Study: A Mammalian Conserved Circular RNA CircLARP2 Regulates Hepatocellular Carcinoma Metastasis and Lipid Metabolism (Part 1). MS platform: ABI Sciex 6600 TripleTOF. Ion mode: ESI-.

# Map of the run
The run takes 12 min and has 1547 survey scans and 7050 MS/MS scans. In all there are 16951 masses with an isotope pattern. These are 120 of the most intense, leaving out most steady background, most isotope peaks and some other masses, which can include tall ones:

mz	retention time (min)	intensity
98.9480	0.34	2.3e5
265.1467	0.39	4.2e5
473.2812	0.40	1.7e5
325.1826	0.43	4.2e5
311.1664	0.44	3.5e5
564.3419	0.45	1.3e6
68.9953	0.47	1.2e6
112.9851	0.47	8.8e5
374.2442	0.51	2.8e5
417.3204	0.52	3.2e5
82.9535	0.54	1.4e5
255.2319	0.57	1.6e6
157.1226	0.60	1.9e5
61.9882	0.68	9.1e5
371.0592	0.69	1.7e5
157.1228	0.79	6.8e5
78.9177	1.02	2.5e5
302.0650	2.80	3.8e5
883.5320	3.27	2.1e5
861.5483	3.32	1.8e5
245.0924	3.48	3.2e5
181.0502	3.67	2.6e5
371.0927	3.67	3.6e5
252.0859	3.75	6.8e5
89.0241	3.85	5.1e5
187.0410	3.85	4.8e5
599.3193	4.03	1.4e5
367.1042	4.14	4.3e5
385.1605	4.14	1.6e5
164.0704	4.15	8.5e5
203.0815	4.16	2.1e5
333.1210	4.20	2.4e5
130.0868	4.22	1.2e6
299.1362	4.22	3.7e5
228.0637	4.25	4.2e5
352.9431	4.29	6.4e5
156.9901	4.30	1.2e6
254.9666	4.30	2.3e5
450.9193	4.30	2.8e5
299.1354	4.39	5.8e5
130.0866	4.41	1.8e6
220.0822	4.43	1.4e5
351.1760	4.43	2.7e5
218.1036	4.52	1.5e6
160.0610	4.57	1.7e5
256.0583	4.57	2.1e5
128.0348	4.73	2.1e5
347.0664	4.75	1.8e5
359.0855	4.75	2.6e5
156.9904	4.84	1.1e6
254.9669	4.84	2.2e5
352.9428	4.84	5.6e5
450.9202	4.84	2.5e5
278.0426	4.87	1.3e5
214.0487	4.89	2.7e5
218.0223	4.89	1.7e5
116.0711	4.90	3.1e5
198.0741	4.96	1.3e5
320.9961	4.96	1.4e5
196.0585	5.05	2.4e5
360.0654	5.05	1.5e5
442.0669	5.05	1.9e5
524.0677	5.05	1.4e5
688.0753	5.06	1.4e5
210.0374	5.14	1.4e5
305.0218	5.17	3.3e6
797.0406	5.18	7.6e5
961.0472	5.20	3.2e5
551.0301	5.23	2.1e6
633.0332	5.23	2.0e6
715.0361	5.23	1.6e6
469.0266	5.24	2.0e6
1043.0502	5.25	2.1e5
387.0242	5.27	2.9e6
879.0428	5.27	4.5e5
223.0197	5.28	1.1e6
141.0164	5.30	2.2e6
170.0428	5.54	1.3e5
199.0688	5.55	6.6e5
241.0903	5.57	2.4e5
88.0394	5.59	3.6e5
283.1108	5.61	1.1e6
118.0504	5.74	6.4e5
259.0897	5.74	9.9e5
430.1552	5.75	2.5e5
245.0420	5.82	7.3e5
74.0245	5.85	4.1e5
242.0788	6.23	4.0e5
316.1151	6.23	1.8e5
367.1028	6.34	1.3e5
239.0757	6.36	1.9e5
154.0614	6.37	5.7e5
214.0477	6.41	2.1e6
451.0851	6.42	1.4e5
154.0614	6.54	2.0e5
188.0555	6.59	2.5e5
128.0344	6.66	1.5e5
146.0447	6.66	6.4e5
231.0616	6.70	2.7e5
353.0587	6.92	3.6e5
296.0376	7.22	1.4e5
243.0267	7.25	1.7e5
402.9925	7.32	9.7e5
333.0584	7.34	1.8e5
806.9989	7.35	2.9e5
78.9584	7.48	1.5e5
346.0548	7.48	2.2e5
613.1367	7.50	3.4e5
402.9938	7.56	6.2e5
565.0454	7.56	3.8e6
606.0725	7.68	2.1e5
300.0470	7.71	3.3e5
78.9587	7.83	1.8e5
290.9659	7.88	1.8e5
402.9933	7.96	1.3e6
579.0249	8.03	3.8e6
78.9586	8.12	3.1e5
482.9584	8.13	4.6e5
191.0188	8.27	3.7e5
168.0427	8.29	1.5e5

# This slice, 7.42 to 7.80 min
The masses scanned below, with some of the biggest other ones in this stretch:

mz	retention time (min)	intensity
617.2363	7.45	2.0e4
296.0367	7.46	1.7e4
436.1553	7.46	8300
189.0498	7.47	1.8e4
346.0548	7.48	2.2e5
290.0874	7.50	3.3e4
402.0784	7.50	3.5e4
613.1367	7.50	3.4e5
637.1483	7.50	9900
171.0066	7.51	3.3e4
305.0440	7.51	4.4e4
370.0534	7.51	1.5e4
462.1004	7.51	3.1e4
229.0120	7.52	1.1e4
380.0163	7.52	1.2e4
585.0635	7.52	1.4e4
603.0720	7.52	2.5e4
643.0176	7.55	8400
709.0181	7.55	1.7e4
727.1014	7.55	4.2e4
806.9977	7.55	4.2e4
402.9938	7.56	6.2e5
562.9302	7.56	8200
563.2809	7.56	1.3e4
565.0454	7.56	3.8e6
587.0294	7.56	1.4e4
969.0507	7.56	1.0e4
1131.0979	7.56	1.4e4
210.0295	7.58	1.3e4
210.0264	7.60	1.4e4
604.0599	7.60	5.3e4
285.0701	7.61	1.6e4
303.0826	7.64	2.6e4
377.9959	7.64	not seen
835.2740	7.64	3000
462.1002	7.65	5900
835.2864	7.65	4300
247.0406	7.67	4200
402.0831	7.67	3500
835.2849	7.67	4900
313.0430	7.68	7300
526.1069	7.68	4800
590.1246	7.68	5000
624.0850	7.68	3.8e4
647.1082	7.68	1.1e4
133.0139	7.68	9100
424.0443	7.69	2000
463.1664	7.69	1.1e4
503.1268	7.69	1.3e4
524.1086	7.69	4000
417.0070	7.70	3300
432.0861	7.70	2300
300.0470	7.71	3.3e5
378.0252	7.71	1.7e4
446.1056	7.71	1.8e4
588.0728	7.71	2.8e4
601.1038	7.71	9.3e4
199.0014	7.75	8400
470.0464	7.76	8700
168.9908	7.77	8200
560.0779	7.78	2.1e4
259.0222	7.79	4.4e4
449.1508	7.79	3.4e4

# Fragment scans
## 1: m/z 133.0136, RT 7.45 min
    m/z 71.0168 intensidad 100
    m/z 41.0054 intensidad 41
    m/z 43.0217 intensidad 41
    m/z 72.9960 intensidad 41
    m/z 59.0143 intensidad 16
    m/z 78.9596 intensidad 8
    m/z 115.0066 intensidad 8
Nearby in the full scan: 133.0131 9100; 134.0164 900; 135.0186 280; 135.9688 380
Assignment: The ion is C4H5O5-. This scan alone may not settle the call. Some main peaks are unassigned, so the spectrum may be mixed.

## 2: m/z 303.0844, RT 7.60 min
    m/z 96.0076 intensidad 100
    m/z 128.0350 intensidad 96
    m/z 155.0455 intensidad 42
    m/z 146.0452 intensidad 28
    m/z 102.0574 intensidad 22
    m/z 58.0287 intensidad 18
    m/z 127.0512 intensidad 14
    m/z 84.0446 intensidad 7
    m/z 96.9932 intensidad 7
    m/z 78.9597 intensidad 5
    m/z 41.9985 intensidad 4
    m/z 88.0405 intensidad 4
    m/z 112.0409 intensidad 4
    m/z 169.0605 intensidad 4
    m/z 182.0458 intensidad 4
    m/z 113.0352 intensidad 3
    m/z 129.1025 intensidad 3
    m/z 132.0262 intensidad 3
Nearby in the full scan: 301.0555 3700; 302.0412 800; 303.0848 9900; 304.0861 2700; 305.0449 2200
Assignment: Tentative: spaglumic acid (C11H16N2O8, [M-H]-), OC(=O)CCC(NC(=O)C(CC(=O)O)NC(C)=O)C(=O)O, or a close isomer.
Peak formulas, by exact mass:
  182.0458: C8H8NO4- (loss of C3H7NO4)
  155.0455: C6H7N2O3- (loss of C5H8O5)
  146.0452: C5H8NO4- (loss of C6H7NO4)
  128.0350: C5H6NO3- (loss of C6H9NO5)
  113.0352: C4H5N2O2- (loss of C7H10O6)
  112.0409: C5H6NO2- (loss of C6H9NO6)
  102.0574: C4H8NO2-
  96.9932: C4HO3-
  96.0076: C4H2NO2-
  84.0446: C4H6NO-
  58.0287: C2H4NO-

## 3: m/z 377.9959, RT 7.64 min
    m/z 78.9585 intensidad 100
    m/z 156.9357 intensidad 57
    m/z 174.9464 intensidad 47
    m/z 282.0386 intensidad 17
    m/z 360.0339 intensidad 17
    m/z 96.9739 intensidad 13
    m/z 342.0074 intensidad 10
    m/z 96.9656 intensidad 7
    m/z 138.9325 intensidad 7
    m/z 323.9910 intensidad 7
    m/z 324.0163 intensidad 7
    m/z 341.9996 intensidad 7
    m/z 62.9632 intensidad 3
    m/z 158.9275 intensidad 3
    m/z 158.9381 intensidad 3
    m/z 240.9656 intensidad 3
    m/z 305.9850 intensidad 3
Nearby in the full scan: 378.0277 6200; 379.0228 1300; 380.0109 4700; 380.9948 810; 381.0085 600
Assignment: Likely inorganic or metal-containing ion. Confidence 0.65.

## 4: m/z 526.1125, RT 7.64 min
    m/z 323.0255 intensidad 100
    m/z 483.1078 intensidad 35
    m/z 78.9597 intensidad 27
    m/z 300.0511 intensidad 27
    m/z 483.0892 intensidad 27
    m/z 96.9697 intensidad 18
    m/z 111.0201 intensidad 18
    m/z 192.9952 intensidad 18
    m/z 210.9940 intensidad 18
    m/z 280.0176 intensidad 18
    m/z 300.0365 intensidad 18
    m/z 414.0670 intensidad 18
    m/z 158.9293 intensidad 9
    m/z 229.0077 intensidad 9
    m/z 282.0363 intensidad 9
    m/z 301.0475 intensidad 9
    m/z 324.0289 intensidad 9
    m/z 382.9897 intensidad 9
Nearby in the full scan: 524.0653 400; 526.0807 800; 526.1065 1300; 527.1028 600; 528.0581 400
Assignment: Tentative composition C18H21N7O10P-. This ion alone may not settle the call.

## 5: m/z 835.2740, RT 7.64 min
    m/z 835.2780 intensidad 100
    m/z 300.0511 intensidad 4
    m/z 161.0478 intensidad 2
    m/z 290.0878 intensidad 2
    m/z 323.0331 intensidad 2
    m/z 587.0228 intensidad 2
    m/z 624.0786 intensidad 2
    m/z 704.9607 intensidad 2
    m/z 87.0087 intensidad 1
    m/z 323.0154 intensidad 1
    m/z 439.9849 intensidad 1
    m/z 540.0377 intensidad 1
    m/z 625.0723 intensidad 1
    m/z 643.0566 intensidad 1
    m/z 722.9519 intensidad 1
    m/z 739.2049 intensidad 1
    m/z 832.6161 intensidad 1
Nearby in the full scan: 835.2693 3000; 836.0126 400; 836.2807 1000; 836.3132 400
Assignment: Likely formula C31H52N2O24 ([M-H]-, ion C31H51N2O24-). This scan alone may not settle the call. Confidence 0.73.
Structure candidates for C31H52N2O24 [M-H]-, most likely first:
  0.04 beta-GalpNAc-(1->4)-[alpha-Neup5Ac-(2->3)]-Galp-(1->4)-Glcp, CC(=O)NC1C(OC2C(CO)OC(OC3C(CO)OC(O)C(O)C3O)C(O)C2OC2(C(=O)O)CC(O)C(NC(C)=O)C(C(O)C(O)CO)O2)OC(CO)C(O)C1O
  0.03 alpha-Neup5Ac-(2->3)-Galp-(1->4)-GlcpNAc-(1->2)-Manp, CC(=O)NC1C(OC2C(O)OC(CO)C(O)C2O)OC(CO)C(OC2OC(CO)C(O)C(OC3(C(=O)O)CC(O)C(NC(C)=O)C(C(O)C(O)CO)O3)C2O)C1O
  0.03 CC(=O)NC1C(O)CC(OC2C(OC3C(O)C(CO)OC(OC4C(O)C(O)OC(CO)C4O)C3NC(C)=O)OC(CO)C(O)C2O)(C(=O)O)OC1C(O)C(O)CO
  0.03 CC(=O)NC1C(OC2CC(OC3C(OC4C(CO)OC(O)C(O)C4O)OC(CO)C(O)C3O)(C(=O)O)OC(C(O)C(O)CO)C2NC(C)=O)OC(CO)C(O)C1O
  0.87 other
Peak formulas, by exact mass:
  835.2780: C31H51N2O24- precursor
  739.2049: C28H39N2O21-
  625.0723: C18H25O24-
  323.0154: C12H7N2O9-
  300.0511: C15H10NO6-
  290.0878: C11H16NO8-
  87.0087: C3H3O3-

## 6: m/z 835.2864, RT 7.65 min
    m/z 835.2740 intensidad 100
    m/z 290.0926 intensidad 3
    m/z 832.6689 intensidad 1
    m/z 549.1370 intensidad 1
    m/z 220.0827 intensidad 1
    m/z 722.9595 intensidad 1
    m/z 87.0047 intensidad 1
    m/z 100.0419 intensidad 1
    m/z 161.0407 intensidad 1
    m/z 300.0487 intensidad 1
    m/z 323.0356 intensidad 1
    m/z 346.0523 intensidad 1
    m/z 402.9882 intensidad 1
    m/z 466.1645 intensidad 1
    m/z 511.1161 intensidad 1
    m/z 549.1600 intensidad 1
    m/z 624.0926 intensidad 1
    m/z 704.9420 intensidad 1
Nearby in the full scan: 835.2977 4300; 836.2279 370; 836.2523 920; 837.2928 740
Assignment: Likely formula C31H52N2O24 ([M-H]-, ion C31H51N2O24-). This scan alone may not settle the call. Confidence 0.73.
Structure candidates for C31H52N2O24 [M-H]-, most likely first:
  0.04 beta-GalpNAc-(1->4)-[alpha-Neup5Ac-(2->3)]-Galp-(1->4)-Glcp, CC(=O)NC1C(OC2C(CO)OC(OC3C(CO)OC(O)C(O)C3O)C(O)C2OC2(C(=O)O)CC(O)C(NC(C)=O)C(C(O)C(O)CO)O2)OC(CO)C(O)C1O
  0.03 alpha-Neup5Ac-(2->3)-Galp-(1->4)-GlcpNAc-(1->2)-Manp, CC(=O)NC1C(OC2C(O)OC(CO)C(O)C2O)OC(CO)C(OC2OC(CO)C(O)C(OC3(C(=O)O)CC(O)C(NC(C)=O)C(C(O)C(O)CO)O3)C2O)C1O
  0.03 CC(=O)NC1C(O)CC(OC2C(OC3C(O)C(CO)OC(OC4C(O)C(O)OC(CO)C4O)C3NC(C)=O)OC(CO)C(O)C2O)(C(=O)O)OC1C(O)C(O)CO
  0.03 CC(=O)NC1C(OC2CC(OC3C(OC4C(CO)OC(O)C(O)C4O)OC(CO)C(O)C3O)(C(=O)O)OC(C(O)C(O)CO)C2NC(C)=O)OC(CO)C(O)C1O
  0.87 other
Peak formulas, by exact mass:
  835.2740: C31H51N2O24- precursor
  624.0926: C18H26NO23-
  511.1161: C15H27O19-
  220.0827: C8H14NO6-

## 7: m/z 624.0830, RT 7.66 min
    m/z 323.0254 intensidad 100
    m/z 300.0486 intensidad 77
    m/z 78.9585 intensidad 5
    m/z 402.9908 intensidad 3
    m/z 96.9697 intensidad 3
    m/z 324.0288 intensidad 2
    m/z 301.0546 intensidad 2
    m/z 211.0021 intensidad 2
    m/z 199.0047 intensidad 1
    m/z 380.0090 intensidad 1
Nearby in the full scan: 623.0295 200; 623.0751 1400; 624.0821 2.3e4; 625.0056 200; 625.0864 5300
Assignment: Candidate ion formulas, none certain: C17H28N3O18P2-, score 0.69; C18H27NO21P-, score 0.22. If right, neutral C17H29N3O18P2, [M-H]-.

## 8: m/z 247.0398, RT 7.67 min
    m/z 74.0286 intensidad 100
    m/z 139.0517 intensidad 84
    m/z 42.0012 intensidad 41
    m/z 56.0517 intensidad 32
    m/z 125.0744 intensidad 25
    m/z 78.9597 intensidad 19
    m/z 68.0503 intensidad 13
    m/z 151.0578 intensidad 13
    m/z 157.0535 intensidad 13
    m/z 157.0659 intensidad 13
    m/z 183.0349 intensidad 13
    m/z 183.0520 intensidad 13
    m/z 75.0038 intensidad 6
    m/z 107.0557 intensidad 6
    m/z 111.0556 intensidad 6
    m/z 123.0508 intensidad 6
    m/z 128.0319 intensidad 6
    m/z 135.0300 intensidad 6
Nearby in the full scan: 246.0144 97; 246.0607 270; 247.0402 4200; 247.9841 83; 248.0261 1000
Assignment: The ion is C8H11N2O5S-. This scan alone may not settle the call. Some main peaks are unassigned, so the spectrum may be mixed.

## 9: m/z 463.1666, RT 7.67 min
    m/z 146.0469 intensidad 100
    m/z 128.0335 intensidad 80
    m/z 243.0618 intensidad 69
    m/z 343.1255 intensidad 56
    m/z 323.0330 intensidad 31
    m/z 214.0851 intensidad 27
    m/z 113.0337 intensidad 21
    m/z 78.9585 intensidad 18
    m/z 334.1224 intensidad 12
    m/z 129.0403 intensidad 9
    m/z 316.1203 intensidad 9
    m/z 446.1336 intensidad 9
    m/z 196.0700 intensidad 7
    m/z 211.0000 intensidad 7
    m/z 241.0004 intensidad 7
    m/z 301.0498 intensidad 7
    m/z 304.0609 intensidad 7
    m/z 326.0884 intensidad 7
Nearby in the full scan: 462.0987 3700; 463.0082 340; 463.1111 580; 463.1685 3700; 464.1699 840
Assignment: Likely formula C17H28N4O11 ([M-H]-, ion C17H27N4O11-). Confidence 0.92.
Structure candidates for C17H28N4O11 [M-H]-, most likely first:
  0.11 CC(=O)NC1C(NC(=O)CC(N)C(=O)NC(CCC(=O)O)C(=O)O)OC(CO)C(O)C1O (in silico)
  0.89 other
Peak formulas, by exact mass:
  326.0884: C14H16NO8- (loss of C3H11N3O3)
  304.0609: C6H14N3O11- (loss of C11H13N)
  301.0498: C7H13N2O11- (loss of C10H14N2)
  243.0618: C9H11N2O6-
  241.0004: C9H5O8-
  146.0469: C5H8NO4-

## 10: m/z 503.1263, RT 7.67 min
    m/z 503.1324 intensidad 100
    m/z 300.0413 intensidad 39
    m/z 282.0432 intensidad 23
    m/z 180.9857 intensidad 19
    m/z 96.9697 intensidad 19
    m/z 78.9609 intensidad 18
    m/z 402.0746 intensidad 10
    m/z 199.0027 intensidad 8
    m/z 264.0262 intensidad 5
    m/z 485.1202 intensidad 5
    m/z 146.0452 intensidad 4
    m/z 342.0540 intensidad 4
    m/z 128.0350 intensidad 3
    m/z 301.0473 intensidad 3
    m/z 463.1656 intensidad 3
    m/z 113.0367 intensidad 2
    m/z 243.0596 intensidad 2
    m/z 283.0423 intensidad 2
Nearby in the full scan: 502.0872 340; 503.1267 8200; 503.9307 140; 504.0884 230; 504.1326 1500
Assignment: The ion is C16H28N2O14P-. This scan alone may not settle the call.

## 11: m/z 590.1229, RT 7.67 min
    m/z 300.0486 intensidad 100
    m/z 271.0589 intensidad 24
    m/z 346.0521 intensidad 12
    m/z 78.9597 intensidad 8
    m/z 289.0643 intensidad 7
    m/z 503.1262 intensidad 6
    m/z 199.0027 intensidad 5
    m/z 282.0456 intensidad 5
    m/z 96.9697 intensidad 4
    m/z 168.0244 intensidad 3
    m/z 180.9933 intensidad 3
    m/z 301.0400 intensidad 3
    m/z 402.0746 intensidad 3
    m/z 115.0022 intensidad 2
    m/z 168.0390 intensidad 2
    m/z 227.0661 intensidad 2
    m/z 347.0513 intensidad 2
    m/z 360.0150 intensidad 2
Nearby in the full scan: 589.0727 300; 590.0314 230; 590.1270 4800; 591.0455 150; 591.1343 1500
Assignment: Tentative composition C19H25N7O13P-. This ion alone may not settle the call. Confidence 0.64.
Peak formulas, by exact mass:
  96.9697: H2O4P-
  78.9597: O3P-

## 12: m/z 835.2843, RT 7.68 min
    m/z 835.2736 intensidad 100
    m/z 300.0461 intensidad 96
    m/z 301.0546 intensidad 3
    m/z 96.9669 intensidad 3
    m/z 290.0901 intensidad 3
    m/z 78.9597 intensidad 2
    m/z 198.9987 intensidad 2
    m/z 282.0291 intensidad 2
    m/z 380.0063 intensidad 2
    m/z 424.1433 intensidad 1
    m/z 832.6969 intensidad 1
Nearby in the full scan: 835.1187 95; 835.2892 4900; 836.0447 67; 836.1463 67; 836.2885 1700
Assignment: Likely formula C31H52N2O24 ([M-H]-, ion C31H51N2O24-). This scan alone may not settle the call. Confidence 0.73.
Structure candidates for C31H52N2O24 [M-H]-, most likely first:
  0.04 beta-GalpNAc-(1->4)-[alpha-Neup5Ac-(2->3)]-Galp-(1->4)-Glcp, CC(=O)NC1C(OC2C(CO)OC(OC3C(CO)OC(O)C(O)C3O)C(O)C2OC2(C(=O)O)CC(O)C(NC(C)=O)C(C(O)C(O)CO)O2)OC(CO)C(O)C1O
  0.03 alpha-Neup5Ac-(2->3)-Galp-(1->4)-GlcpNAc-(1->2)-Manp, CC(=O)NC1C(OC2C(O)OC(CO)C(O)C2O)OC(CO)C(OC2OC(CO)C(O)C(OC3(C(=O)O)CC(O)C(NC(C)=O)C(C(O)C(O)CO)O3)C2O)C1O
  0.03 CC(=O)NC1C(O)CC(OC2C(OC3C(O)C(CO)OC(OC4C(O)C(O)OC(CO)C4O)C3NC(C)=O)OC(CO)C(O)C2O)(C(=O)O)OC1C(O)C(O)CO
  0.03 CC(=O)NC1C(OC2CC(OC3C(OC4C(CO)OC(O)C(O)C4O)OC(CO)C(O)C3O)(C(=O)O)OC(C(O)C(O)CO)C2NC(C)=O)OC(CO)C(O)C1O
  0.87 other

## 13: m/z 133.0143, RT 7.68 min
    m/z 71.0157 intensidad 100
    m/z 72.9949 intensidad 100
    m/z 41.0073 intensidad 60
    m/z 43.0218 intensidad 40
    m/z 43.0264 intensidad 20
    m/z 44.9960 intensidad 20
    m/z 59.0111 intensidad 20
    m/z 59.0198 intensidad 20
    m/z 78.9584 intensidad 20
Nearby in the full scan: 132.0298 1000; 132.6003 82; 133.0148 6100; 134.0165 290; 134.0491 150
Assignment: The ion is C4H5O5-. This scan alone may not settle the call. Some main peaks are unassigned, so the spectrum may be mixed.

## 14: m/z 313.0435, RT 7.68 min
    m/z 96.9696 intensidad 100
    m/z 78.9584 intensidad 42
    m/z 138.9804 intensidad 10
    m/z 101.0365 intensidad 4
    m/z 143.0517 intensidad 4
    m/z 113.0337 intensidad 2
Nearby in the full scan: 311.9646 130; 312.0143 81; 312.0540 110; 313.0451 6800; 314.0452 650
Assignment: [M-H]- of C8H15N2O9P; best candidate, uncertain: Phosphoribosyl-N-formylglycineamide, O=CNCC(=O)NC1OC(COP(=O)(O)O)C(O)C1O. Confidence 0.67.
Structure candidates for C8H15N2O9P [M-H]-, most likely first:
  0.67 Phosphoribosyl-N-formylglycineamide, O=CNCC(=O)NC1OC(COP(=O)(O)O)C(O)C1O
  0.03 O=CNCC(=O)NC1OCC(O)C(O)C1OP(=O)(O)O
  0.30 other
Peak formulas, by exact mass:
  138.9804: C2H4O5P- (loss of C6H10N2O4)
  96.9696: H2O4P-
  78.9584: O3P-

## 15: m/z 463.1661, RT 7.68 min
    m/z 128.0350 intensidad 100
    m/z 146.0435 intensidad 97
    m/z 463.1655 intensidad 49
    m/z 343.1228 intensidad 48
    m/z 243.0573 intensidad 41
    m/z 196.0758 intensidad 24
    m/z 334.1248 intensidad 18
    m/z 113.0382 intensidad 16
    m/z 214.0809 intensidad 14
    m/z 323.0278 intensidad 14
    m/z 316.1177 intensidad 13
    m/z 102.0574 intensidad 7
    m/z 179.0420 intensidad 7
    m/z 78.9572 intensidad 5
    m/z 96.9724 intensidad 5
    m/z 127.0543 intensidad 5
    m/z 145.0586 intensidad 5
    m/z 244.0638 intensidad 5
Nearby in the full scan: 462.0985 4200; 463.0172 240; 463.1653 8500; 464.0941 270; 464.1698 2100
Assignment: Likely formula C17H28N4O11 ([M-H]-, ion C17H27N4O11-). This scan alone may not settle the call. Confidence 0.88.
Peak formulas, by exact mass:
  463.1655: C17H27N4O11- precursor
  334.1248: C12H20N3O8- (loss of C5H7NO3)
  196.0758: C13H10NO-
  128.0350: C5H6NO3-
  127.0543: C10H7-
  113.0382: C9H5-
  102.0574: C4H8NO2-

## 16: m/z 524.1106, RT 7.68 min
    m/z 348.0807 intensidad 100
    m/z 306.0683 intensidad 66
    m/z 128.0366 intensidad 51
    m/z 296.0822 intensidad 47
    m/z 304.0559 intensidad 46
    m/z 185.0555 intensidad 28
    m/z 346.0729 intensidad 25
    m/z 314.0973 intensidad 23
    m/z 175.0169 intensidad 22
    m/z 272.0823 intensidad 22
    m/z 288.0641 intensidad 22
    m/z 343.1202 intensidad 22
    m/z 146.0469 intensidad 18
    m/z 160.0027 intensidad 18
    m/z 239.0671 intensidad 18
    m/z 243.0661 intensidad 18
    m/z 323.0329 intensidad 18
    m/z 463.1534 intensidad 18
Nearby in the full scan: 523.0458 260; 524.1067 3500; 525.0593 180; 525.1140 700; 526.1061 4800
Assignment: Candidate ion formulas, none certain: C27H23ClNO8-, score 0.11. Precursor loses C6H8O6 to 348.0807.

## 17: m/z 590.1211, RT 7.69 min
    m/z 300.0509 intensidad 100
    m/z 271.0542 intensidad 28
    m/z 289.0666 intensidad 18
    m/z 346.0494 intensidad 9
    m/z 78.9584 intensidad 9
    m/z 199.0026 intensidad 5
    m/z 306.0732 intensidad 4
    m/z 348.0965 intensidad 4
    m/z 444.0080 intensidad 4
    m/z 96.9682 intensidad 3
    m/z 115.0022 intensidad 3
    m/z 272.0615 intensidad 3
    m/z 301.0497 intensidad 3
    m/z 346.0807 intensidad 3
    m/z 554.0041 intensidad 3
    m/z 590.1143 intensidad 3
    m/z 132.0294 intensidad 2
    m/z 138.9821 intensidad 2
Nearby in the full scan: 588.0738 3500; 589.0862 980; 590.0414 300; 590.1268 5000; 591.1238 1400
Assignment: Candidate ion formulas, none certain: C30H25NO10P-, score 0.35.

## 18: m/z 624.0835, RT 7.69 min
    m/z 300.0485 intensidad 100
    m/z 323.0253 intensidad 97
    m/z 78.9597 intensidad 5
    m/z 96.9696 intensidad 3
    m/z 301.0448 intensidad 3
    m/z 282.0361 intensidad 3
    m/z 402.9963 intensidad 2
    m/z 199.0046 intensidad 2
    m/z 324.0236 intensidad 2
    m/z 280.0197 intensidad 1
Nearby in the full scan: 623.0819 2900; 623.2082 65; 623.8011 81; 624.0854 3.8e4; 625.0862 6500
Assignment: Candidate ion formulas, none certain: C17H28N3O18P2-, score 0.81; C18H27NO21P-, score 0.18. If right, neutral C17H29N3O18P2, [M-H]-.

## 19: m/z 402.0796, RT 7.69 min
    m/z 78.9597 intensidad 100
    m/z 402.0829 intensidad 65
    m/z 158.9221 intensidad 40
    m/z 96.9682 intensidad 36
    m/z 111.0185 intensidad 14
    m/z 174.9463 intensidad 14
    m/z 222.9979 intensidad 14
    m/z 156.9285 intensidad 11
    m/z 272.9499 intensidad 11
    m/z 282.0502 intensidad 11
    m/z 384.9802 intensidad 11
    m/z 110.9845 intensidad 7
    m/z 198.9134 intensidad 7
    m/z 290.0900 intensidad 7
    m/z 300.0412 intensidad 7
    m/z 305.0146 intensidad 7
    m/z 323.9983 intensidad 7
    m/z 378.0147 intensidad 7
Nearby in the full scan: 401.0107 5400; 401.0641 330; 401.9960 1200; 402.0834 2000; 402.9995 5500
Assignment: Tentative composition C12H21NO12P-. May be an in-source fragment. Confidence 0.85.
Peak formulas, by exact mass:
  402.0829: C12H21NO12P- precursor
  290.0900: C11H16NO8- (loss of CH5O4P)
  110.9845: CH4O4P-
  96.9682: H2O4P-
  78.9597: O3P-

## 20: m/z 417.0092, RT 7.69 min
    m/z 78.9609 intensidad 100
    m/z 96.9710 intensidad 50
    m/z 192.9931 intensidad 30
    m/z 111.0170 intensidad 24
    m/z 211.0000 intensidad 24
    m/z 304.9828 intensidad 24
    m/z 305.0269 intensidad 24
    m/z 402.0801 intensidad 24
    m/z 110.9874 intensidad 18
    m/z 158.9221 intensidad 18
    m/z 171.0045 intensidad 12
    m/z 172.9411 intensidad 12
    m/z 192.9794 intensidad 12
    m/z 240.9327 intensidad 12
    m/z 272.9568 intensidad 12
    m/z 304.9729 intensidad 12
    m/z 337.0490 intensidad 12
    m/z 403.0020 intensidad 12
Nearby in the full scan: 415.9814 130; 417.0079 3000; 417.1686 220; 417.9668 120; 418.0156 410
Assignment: Likely formula C10H16N2O12P2 ([M-H]-, ion C10H15N2O12P2-). Confidence 0.83.
Structure candidates for C10H16N2O12P2 [M-H]-, most likely first:
  0.21 COP(=O)(O)OP(=O)(O)OCC1OC(n2ccc(=O)[nH]c2=O)C(O)C1O
  0.08 COP(=O)(O)OC1C(COP(=O)(O)O)OC(n2ccc(=O)[nH]c2=O)C1O
  0.06 Cc1cn(C2OC(COP(=O)(O)OP(=O)(O)O)C(O)C2O)c(=O)[nH]c1=O
  0.04 CC1(O)C(O)C(COP(=O)(O)OP(=O)(O)O)OC1n1ccc(=O)[nH]c1=O
  0.03 O=c1ccn(C2OC(COP(=O)(O)OP(=O)(O)O)C(CO)C2O)c(=O)[nH]1
  0.58 other
Peak formulas, by exact mass:
  240.9327: C4H3O8P2- (loss of C6H12N2O4)
  192.9931: C4H7N2O3P2-
  172.9411: CH3O6P2-
  171.0045: C5H3N2O5-
  96.9710: H2O4P-

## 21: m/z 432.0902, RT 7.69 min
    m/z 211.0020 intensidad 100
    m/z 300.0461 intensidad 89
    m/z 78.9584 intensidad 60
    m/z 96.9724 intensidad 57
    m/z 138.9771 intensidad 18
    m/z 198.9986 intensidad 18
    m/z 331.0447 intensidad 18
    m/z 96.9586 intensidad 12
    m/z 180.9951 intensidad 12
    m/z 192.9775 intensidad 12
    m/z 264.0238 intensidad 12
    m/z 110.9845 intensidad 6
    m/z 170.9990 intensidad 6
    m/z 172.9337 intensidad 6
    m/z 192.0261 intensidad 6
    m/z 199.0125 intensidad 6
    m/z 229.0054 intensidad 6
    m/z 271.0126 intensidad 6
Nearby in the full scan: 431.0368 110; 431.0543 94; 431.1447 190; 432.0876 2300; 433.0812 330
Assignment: Likely formula C13H24NO13P ([M-H]-, ion C13H23NO13P-). Confidence 0.92.
Peak formulas, by exact mass:
  331.0447: C9H16O11P- (loss of C4H7NO2)
  300.0461: C8H15NO9P- (loss of C5H8O4)
  192.0261: C2H11NO7P-
  110.9845: CH4O4P-
  78.9584: O3P-

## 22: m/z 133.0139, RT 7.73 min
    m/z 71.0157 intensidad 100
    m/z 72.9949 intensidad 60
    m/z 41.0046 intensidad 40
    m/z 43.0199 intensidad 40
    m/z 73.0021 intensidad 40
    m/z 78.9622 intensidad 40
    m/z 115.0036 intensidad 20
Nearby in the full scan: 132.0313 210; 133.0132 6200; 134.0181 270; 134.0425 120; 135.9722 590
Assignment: The ion is C4H5O5-. Some main peaks are unassigned, so the spectrum may be mixed.

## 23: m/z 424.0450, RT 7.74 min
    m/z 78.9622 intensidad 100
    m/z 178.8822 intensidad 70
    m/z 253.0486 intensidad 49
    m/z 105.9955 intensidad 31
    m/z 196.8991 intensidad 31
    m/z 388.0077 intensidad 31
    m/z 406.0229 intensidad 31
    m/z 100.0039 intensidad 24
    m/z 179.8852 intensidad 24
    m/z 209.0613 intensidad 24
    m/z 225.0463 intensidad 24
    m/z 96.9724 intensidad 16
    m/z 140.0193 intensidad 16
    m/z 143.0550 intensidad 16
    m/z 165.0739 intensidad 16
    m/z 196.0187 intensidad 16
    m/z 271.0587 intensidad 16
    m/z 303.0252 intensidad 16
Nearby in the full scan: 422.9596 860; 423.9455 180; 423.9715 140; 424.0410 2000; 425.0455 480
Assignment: Tentative composition C11H16N5O9P2-. This scan alone may not settle the call. Some main peaks are unassigned, so the spectrum may be mixed.

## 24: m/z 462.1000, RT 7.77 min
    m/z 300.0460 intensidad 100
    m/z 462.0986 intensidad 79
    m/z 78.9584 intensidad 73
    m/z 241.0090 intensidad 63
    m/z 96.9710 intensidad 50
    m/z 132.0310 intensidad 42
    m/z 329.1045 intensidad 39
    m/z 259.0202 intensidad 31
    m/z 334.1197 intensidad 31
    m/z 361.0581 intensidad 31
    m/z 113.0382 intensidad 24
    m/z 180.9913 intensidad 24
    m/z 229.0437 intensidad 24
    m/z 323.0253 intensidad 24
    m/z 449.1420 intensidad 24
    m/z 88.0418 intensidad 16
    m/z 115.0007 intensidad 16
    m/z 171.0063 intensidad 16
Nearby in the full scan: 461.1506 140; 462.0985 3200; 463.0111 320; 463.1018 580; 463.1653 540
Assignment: Likely formula C14H26NO14P ([M-H]-, ion C14H25NO14P-). This scan alone may not settle the call. Confidence 0.76.
Structure candidates for C14H26NO14P [M-H]-, most likely first:
  0.14 6-(N-acetyl-glucosaminyl-1-phosphono)-mannose, CC(=O)NC1C(OP(=O)(O)OCC2OC(O)C(O)C(O)C2O)OC(CO)C(O)C1O
  0.05 beta-Galp6P-(1->4)-GlcpNAc, CC(=O)NC1C(O)OC(CO)C(OC2OC(COP(=O)(O)O)C(O)C(O)C2O)C1O
  0.03 CC(=O)NC1C(OC2C(O)C(O)C(O)C(OP(=O)(O)O)C2O)OC(CO)C(O)C1O
  0.03 CC(=O)NC1C(O)OC(CO)C(OC2OC(CO)C(OP(=O)(O)O)C(O)C2O)C1O
  0.75 other
Peak formulas, by exact mass:
  462.0986: C14H25NO14P- precursor
  259.0202: C6H12O9P-
  180.9913: C4H6O6P-
  171.0063: C3H8O6P-
  132.0310: C4H6NO4-
  96.9710: H2O4P-
  88.0418: C3H6NO2-
  78.9584: O3P-

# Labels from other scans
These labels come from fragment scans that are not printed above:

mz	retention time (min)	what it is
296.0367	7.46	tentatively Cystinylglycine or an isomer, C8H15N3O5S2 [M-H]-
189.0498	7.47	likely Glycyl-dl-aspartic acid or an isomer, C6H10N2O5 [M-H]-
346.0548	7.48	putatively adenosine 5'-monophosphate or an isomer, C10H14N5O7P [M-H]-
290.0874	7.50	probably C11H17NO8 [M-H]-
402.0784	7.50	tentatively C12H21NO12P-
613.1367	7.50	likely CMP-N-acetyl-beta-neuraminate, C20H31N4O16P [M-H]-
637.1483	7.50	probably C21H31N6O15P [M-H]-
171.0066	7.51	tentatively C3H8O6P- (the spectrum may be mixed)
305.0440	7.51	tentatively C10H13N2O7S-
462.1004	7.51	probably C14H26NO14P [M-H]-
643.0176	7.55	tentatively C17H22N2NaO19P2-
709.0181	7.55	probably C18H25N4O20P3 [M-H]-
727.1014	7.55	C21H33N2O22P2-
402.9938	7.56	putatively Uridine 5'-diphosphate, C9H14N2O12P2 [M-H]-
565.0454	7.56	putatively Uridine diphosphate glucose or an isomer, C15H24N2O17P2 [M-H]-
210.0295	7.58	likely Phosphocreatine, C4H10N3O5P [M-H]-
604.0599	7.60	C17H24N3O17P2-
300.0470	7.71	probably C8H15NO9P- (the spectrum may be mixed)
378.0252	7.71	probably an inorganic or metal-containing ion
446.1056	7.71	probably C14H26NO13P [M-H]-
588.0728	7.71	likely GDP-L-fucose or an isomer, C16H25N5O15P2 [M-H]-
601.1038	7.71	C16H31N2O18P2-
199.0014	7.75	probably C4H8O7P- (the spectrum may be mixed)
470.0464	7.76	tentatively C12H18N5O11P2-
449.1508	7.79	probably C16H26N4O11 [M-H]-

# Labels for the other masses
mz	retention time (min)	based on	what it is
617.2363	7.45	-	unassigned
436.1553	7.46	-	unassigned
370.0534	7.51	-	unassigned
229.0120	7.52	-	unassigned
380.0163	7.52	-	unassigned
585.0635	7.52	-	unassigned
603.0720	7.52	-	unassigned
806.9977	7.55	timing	probably [2M-H]- of the molecule that gives 402.9938 (putatively Uridine 5'-diphosphate)
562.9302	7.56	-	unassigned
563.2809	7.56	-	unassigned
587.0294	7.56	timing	probably [M+Na-2H]- of the molecule that gives 565.0454 (putatively Uridine diphosphate glucose or an isomer)
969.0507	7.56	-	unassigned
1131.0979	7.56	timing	probably [2M-H]- of the molecule that gives 565.0454 (putatively Uridine diphosphate glucose or an isomer)
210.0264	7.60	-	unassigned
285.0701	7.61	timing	probably [M-H-H2O]- of the molecule that gives 303.0826 (tentatively spaglumic acid or an isomer)
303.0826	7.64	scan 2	tentatively spaglumic acid or an isomer, C11H16N2O8 [M-H]-
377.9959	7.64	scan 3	probably an inorganic or metal-containing ion (not in the survey scan, so doubtful)
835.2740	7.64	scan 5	probably C31H52N2O24 [M-H]-
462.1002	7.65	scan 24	probably C14H26NO14P [M-H]-
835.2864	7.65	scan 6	probably C31H52N2O24 [M-H]-
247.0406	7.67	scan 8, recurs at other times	probably C8H11N2O5S- (the spectrum may be mixed) (perhaps background, or a peak's tail)
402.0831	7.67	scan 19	tentatively C12H21NO12P-
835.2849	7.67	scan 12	probably C31H52N2O24 [M-H]-
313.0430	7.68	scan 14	tentatively Phosphoribosyl-N-formylglycineamide, C8H15N2O9P [M-H]-
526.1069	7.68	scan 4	tentatively C18H21N7O10P-
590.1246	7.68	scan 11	tentatively C19H25N7O13P-
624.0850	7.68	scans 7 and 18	unassigned
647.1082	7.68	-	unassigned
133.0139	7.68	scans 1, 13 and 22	probably C4H5O5- (the spectrum may be mixed)
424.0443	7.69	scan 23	tentatively C11H16N5O9P2- (the spectrum may be mixed)
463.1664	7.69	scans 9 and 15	probably C17H28N4O11 [M-H]-
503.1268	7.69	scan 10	probably C16H28N2O14P-
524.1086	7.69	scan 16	unassigned
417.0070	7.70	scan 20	probably C10H16N2O12P2 [M-H]-
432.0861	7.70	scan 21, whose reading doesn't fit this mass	unassigned
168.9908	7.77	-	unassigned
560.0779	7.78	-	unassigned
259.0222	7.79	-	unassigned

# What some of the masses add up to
- At 7.56 min, 3 masses probably come from one molecule, putatively Uridine diphosphate glucose or an isomer (C15H24N2O17P2): 565.0454 [M-H]-, 587.0294 [M+Na-2H]- and 1131.0979 [2M-H]-.
- At 7.56 min, 2 masses probably come from one molecule, putatively Uridine 5'-diphosphate (C9H14N2O12P2): 402.9938 [M-H]- and 806.9977 [2M-H]-.
- At 7.64 min, 2 masses probably come from one molecule, tentatively spaglumic acid or an isomer (C11H16N2O8): 303.0826 [M-H]- and 285.0701 [M-H-H2O]-.